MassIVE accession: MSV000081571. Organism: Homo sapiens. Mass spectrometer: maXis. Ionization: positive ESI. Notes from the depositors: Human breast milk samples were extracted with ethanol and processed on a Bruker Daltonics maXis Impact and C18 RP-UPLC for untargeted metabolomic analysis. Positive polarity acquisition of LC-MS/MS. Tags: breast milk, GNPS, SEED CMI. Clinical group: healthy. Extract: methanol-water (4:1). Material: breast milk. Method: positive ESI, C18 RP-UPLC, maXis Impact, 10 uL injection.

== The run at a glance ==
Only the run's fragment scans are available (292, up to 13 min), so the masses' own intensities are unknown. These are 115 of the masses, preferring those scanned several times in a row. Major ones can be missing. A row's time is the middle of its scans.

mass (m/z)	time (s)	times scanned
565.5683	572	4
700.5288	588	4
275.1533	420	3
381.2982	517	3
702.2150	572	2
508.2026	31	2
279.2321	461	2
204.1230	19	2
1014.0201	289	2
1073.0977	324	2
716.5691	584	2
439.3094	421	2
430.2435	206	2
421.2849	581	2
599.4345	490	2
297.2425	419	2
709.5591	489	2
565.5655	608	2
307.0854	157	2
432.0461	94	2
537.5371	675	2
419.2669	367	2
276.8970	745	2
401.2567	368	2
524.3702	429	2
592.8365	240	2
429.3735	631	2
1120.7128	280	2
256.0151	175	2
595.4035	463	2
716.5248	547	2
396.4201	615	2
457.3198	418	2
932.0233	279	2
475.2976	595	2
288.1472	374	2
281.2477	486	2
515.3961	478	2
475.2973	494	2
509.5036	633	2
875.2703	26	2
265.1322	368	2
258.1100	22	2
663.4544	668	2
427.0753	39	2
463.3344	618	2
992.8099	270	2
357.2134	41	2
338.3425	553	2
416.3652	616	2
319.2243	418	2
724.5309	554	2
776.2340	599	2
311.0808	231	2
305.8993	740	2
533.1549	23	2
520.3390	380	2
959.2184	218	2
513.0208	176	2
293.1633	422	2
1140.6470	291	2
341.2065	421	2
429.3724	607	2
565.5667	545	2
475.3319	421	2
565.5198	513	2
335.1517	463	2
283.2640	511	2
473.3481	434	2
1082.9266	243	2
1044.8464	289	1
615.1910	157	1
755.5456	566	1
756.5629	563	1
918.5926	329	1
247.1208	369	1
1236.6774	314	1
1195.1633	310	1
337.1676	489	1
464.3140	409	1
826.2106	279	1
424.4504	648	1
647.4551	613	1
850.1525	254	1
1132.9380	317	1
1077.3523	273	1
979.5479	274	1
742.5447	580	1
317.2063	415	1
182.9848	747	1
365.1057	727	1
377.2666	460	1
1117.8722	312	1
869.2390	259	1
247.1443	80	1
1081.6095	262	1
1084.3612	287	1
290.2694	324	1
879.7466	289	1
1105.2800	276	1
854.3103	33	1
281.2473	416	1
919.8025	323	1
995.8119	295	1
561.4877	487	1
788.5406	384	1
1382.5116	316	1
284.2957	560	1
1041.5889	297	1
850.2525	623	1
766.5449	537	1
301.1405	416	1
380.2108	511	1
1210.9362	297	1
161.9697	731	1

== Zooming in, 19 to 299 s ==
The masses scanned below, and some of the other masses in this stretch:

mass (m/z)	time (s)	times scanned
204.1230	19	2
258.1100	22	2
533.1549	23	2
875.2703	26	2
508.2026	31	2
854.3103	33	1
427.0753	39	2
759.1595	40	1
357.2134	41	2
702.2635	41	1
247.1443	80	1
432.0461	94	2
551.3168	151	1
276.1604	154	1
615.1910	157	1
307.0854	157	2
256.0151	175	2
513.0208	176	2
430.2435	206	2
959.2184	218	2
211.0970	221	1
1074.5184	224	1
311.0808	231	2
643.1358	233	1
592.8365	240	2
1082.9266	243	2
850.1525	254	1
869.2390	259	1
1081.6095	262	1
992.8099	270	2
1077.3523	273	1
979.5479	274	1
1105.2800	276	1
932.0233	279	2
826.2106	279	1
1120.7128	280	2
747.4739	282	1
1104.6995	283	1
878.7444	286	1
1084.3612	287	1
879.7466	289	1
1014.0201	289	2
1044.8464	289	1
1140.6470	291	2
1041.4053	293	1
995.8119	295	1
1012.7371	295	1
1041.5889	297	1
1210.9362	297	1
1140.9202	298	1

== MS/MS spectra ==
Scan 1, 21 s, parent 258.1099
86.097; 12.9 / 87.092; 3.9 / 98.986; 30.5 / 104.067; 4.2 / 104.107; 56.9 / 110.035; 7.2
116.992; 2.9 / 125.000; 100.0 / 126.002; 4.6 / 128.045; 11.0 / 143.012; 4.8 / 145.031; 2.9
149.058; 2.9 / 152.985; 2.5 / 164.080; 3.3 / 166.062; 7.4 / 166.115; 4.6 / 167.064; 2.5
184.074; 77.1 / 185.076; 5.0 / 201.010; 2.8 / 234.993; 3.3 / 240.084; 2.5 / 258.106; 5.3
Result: Composition C8H21NO6P+; not identified further. This scan alone may not settle the call. Confidence 0.98.
Annotated peaks:
- 86.097: C5H12N+
- 104.107: C5H14NO+
- 125.000: C2H6O4P+
- 143.012: C2H8O5P+
- 184.074: C5H15NO4P+ (loss of C3H6O2)

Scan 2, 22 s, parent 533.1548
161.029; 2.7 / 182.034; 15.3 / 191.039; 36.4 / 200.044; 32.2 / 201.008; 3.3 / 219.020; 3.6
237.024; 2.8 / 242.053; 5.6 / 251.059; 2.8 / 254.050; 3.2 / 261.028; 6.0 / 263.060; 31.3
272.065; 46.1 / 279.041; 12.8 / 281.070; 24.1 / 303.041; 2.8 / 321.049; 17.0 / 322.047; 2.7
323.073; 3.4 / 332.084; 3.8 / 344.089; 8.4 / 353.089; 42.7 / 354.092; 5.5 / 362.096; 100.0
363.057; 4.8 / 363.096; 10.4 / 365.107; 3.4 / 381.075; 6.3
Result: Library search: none. Candidate ion formulas, none certain: C20H29N4O11S+ 0.15.

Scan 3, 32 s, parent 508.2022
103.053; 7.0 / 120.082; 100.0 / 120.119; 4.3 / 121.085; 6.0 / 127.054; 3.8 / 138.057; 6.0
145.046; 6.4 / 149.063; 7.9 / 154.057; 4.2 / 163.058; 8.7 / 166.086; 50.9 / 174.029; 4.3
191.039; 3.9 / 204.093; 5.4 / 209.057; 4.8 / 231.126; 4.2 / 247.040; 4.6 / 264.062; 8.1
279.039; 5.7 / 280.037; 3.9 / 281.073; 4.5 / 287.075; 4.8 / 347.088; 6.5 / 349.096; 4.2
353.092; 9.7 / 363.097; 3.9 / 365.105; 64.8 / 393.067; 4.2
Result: Best ion formula, uncertain: C21H34NO13+. This ion alone may not settle the call.

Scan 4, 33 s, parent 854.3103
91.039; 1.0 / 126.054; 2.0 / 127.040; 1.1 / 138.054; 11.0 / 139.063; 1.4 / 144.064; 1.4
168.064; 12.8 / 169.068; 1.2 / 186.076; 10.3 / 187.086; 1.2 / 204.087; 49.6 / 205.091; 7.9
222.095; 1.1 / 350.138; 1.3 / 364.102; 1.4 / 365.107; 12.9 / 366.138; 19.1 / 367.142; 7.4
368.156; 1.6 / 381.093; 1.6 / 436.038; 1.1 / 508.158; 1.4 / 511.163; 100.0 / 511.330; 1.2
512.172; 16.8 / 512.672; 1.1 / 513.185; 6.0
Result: Composition C32H56NO25+; not identified further. This scan alone may not settle the call.

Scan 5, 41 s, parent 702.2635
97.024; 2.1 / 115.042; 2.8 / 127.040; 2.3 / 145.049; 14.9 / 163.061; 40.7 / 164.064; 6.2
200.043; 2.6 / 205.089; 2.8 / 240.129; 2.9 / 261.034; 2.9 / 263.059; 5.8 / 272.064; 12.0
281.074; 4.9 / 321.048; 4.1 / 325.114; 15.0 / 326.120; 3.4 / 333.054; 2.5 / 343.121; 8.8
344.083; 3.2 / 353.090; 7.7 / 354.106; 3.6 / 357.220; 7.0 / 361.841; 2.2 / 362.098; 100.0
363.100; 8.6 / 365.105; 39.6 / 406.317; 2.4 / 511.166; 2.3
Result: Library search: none. Formula: undetermined.

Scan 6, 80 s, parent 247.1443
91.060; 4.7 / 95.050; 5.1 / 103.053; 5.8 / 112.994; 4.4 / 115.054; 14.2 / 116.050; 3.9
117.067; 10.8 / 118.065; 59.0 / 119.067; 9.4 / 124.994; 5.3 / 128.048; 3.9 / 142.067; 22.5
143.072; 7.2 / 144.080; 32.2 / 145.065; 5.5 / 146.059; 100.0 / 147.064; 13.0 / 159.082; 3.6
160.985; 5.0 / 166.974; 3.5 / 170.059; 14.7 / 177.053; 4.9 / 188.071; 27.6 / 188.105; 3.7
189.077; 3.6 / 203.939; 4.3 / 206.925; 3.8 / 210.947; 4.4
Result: Composition C14H19N2O2+; not identified further. This scan alone may not settle the call.

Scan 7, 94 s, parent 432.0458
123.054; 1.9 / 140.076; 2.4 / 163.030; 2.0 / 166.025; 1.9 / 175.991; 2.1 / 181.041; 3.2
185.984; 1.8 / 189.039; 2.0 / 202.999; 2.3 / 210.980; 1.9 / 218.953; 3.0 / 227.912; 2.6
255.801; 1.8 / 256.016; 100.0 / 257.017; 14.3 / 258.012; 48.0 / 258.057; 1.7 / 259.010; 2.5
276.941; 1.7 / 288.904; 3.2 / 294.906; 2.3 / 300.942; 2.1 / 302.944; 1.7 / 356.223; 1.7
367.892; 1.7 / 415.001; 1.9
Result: Best ion formula, uncertain: C15H16Cl2N5O6+. Confidence 0.59.
Candidates, with the chance of each:
- Nc1nnc(-c2cccc(Cl)c2Cl)c(NC2OC(C(=O)O)C(O)C(O)C2O)n1 as [M+H]+ (7%)
- Nc1nc(N)[n+](C2OC(C(=O)O)C(O)C(O)C2O)nc1-c1cccc(Cl)c1Cl as [M]+ (4%)
- other (89%)

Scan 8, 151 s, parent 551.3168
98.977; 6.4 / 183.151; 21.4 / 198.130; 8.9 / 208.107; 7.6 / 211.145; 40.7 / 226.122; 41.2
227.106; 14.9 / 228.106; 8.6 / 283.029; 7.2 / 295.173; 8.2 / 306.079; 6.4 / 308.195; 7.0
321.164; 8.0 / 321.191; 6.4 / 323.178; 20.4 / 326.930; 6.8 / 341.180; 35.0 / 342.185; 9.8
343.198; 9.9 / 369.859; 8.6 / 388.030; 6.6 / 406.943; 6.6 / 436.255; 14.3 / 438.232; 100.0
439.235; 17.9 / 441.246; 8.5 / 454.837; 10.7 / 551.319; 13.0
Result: Likely formula C26H42N6O7 ([M+H]+, ion C26H43N6O7+). Confidence 0.91. Likely class: Polypeptides.
Candidates for C26H42N6O7 [M+H]+, with the chance of each:
- CCC(C)C(N)C(=O)N1CCCC1C(=O)N1CCCC1C(=O)NC(CCC(N)=O)C(=O)N1CCCC1C(=O)O (in silico) (8%)
- CC(C)CC(N)C(=O)N1CCCC1C(=O)N1CCCC1C(=O)NC(CCC(N)=O)C(=O)N1CCCC1C(=O)O (in silico) (4%)
- other (88%)
Annotated peaks:
- 183.151: C10H19N2O+
- 211.145: C11H19N2O2+
- 227.106: C11H11N6+
- 295.173: C9H23N6O5+
- 308.195: C11H26N5O5+
- 341.180: C10H25N6O7+
- 343.198: C15H27N4O5+
- 436.255: C21H34N5O5+
- 441.246: C19H33N6O6+
- 551.319: C26H43N6O7+ precursor

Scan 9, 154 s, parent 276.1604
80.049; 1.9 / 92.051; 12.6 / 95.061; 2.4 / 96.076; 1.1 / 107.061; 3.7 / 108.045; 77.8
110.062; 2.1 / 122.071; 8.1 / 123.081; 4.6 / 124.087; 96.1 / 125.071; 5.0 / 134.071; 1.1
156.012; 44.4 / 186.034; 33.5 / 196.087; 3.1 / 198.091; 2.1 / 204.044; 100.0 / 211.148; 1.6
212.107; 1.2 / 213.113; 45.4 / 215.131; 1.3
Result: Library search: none. Formula: undetermined. Fragments with one fitting formula: 124.087 C6H10N3+, 108.045 C6H6NO+, 92.051 C6H6N+.

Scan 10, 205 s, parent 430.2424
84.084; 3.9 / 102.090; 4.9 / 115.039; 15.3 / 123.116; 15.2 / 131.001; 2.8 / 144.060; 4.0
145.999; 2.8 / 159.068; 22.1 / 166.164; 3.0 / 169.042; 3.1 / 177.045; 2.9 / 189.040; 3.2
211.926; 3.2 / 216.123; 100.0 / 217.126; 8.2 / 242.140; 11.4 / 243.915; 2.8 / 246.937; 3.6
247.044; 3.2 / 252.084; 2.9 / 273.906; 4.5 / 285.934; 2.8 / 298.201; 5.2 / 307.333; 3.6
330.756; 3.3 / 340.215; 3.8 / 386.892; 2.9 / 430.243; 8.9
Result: Best ion formula, uncertain: C21H36NO8+. This scan alone may not settle the call.

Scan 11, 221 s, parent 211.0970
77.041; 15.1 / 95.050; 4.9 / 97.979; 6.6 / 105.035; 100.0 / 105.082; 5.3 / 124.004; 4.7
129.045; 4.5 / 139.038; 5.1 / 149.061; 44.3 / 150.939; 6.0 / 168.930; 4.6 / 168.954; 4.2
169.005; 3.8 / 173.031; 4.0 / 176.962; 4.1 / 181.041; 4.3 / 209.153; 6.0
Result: Composition C11H15O4+; not identified further. This scan alone may not settle the call. Some main peaks are unassigned, so the spectrum may be mixed.

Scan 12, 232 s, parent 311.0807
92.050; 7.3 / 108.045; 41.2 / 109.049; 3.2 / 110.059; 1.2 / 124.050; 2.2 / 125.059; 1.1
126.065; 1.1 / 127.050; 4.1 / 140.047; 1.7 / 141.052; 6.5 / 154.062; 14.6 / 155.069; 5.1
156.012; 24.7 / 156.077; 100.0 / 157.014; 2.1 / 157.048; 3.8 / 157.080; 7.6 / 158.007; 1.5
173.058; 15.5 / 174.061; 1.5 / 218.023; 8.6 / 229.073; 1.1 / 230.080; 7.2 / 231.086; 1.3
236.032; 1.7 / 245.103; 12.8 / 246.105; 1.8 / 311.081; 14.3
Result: Likely Sulfadimethoxine, COc1cc(NS(=O)(=O)c2ccc(N)cc2)nc(OC)n1 (C12H14N4O4S, [M+H]+). Confidence 0.78. Likely class: Benzene and substituted derivatives.
Candidates for C12H14N4O4S [M+H]+, with the chance of each:
- Sulfadimethoxine, COc1cc(NS(=O)(=O)c2ccc(N)cc2)nc(OC)n1 (78%)
- sulphamoprine, COc1cc(OC)nc(NS(=O)(=O)c2ccc(N)cc2)n1 (9%)
- Sulfadoxine, COc1ncnc(NS(=O)(=O)c2ccc(N)cc2)c1OC (5%)
- other (8%)
Annotated peaks:
- 92.050: C6H6N+ (*c1ccc(N)cc1)
- 108.045: C6H6NO+
- 127.050: C5H7N2O2+
- 154.062: C6H8N3O2+ (*Nc1cc(OC)nc(OC)n1)
- 156.012: C6H6NO2S+ (*S(=O)(=O)c1ccc(N)cc1)
- 156.077: C6H10N3O2+ (*Nc1cc(OC)nc(OC)n1)
- 311.081: C12H15N4O4S+ precursor

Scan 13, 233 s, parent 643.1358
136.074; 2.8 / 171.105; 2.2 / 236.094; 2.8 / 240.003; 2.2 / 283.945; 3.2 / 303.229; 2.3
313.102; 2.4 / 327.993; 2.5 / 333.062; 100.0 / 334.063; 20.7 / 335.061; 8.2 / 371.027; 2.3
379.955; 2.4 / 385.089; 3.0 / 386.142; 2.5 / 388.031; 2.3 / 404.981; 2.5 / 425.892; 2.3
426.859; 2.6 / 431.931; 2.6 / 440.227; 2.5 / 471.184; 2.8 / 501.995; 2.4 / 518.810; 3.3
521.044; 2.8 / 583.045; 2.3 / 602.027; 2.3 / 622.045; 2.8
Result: Comes out with scan 12, and the two masses fit one molecule, C12H14N4O4S, as [M+H]+ there and [2M+Na]+ here. So this ion is probably C24H28N8NaO8S2+.

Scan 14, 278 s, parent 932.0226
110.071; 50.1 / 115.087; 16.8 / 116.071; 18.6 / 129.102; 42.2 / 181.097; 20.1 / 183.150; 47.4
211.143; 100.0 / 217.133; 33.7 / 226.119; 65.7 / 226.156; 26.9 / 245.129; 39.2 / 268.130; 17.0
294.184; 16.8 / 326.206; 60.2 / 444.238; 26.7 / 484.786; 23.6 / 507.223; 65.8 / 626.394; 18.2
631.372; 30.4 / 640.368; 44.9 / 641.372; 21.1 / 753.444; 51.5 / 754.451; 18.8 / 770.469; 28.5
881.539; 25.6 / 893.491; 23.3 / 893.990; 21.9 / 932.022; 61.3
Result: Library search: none. Formula: undetermined. Fragments with one fitting formula: 116.071 C5H10NO2+, 115.087 C5H11N2O+.

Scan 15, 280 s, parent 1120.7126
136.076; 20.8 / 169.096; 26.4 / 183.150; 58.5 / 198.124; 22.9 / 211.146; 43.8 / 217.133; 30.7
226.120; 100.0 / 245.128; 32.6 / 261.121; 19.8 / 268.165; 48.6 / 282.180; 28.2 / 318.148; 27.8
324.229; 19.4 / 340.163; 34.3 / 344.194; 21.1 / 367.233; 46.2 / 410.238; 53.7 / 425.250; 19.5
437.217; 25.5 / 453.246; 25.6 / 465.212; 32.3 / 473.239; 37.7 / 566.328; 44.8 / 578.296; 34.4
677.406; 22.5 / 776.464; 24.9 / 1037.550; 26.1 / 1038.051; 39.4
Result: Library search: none. Formula: undetermined.

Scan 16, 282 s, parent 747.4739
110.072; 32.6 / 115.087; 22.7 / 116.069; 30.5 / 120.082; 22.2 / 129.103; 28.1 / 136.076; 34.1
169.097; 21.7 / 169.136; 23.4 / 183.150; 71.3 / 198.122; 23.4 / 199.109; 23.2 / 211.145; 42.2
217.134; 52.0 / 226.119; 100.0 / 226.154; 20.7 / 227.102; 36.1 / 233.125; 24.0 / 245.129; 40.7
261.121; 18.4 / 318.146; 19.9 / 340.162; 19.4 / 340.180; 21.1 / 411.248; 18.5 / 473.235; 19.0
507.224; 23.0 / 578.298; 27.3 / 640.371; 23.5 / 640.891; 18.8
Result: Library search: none. Formula: undetermined. Fragments with one fitting formula: 129.103 C6H13N2O+, 120.082 C8H10N+, 115.087 C5H11N2O+, 110.072 C5H8N3+. Possible markers: 120.082 (phenylalanine immonium), 110.072 (histidine immonium).

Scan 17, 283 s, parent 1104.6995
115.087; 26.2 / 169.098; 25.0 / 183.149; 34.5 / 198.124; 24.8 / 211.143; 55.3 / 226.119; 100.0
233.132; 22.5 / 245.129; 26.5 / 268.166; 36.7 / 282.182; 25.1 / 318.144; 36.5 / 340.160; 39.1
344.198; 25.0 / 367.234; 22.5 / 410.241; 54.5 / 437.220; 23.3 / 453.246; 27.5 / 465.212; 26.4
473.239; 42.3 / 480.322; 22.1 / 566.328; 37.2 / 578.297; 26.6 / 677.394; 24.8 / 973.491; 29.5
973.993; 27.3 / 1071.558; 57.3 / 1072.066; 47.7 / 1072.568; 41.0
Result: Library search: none. Formula: undetermined. Fragments with one fitting formula: 115.087 C5H11N2O+.

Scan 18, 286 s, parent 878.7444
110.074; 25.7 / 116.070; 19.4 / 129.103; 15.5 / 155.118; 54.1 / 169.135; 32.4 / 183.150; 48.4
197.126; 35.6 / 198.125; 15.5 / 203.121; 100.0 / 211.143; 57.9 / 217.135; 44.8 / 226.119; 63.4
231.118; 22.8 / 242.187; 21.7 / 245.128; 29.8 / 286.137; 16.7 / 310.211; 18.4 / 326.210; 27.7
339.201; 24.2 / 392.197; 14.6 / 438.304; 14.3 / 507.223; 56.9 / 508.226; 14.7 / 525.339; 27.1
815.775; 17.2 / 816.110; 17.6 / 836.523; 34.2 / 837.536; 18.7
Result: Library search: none. Formula: undetermined. Fragments with one fitting formula: 169.135 C9H17N2O+, 129.103 C6H13N2O+.

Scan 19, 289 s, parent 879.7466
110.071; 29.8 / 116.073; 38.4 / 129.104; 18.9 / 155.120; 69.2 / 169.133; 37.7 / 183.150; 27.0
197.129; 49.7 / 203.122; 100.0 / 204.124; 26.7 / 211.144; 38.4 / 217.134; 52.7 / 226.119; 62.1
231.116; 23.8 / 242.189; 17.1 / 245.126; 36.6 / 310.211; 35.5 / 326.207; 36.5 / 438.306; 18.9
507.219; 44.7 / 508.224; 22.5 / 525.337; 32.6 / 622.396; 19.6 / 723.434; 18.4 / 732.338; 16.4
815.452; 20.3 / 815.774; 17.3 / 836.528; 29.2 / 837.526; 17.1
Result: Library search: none. Formula: undetermined. Fragments with one fitting formula: 155.120 C8H15N2O+, 110.071 C5H8N3+. Possible markers: 110.071 (histidine immonium).

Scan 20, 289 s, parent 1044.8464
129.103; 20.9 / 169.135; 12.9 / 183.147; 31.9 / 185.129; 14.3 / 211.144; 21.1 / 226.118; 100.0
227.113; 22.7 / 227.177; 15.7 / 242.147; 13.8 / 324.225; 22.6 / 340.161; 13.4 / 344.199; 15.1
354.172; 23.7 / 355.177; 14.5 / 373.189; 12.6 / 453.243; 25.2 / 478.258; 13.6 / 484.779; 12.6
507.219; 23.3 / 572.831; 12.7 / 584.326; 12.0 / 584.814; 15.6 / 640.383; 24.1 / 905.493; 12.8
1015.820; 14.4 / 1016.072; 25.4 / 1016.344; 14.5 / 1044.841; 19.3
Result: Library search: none. Formula: undetermined. Fragments with one fitting formula: 169.135 C9H17N2O+, 129.103 C6H13N2O+.

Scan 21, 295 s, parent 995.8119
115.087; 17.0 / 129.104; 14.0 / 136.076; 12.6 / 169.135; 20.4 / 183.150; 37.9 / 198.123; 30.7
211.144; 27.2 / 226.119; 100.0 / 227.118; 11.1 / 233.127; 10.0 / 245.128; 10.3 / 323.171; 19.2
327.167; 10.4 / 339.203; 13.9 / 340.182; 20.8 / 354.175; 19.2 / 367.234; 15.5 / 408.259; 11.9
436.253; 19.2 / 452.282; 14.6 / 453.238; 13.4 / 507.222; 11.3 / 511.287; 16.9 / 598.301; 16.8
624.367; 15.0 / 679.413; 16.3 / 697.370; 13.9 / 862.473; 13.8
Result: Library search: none. Formula: undetermined. Fragments with one fitting formula: 169.135 C9H17N2O+, 129.104 C6H13N2O+, 115.087 C5H11N2O+.

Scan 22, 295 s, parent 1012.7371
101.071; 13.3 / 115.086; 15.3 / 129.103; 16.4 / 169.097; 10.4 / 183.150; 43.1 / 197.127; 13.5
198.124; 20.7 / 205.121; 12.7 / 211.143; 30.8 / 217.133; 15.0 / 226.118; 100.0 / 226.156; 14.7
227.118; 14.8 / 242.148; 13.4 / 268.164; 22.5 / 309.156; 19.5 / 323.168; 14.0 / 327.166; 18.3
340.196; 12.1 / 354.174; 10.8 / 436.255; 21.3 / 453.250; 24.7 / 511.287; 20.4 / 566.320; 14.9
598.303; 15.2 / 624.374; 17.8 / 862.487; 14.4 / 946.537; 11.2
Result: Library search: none. Formula: undetermined. Fragments with one fitting formula: 129.103 C6H13N2O+, 101.071 C4H9N2O+.

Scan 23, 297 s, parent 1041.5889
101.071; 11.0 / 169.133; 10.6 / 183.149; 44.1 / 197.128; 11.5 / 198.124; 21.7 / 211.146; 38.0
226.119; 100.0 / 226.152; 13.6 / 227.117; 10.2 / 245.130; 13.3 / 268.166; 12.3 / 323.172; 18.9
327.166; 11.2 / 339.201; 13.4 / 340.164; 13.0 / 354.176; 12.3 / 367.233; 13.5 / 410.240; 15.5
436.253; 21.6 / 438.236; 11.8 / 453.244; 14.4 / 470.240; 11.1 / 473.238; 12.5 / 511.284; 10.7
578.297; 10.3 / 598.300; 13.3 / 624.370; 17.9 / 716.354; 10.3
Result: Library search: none. Formula: undetermined. Fragments with one fitting formula: 101.071 C4H9N2O+.

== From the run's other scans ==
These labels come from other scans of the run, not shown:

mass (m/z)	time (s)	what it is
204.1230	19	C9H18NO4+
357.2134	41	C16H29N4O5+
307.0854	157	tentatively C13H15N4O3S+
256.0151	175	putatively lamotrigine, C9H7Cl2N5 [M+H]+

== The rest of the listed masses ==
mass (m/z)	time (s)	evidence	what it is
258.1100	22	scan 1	probably C8H21NO6P+
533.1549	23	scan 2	not assigned
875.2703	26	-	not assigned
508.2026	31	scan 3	tentatively C21H34NO13+
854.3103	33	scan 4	probably C32H56NO25+
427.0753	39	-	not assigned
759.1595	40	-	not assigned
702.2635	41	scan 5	not assigned
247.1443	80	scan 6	probably C14H19N2O2+
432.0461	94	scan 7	tentatively C15H16Cl2N5O6+
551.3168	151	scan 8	probably C26H42N6O7 [M+H]+
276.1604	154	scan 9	not assigned
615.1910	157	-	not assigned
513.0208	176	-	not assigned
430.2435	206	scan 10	tentatively C21H36NO8+
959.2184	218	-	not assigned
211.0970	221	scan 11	probably C11H15O4+ (the spectrum may be mixed)
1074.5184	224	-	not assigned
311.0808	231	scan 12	likely Sulfadimethoxine, C12H14N4O4S [M+H]+, often an added standard
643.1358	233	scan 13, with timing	probably [2M+Na]+ of the molecule that gives 311.0808 (likely Sulfadimethoxine), often an added standard
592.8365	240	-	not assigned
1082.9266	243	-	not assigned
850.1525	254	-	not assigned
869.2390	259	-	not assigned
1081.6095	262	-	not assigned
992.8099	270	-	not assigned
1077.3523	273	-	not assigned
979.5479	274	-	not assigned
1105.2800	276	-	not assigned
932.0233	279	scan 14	not assigned
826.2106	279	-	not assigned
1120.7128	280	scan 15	not assigned
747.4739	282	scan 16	not assigned
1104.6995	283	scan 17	not assigned
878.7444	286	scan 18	not assigned
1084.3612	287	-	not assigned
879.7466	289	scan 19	not assigned
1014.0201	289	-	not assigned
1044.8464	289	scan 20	not assigned
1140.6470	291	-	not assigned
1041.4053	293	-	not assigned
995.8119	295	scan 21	not assigned
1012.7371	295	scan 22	not assigned
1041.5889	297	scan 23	not assigned
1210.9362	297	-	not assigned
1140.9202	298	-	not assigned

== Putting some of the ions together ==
- At 231 s, 2 masses probably come from one molecule, likely Sulfadimethoxine (C12H14N4O4S), often an added standard: 311.0808 [M+H]+ and 643.1358 [2M+Na]+.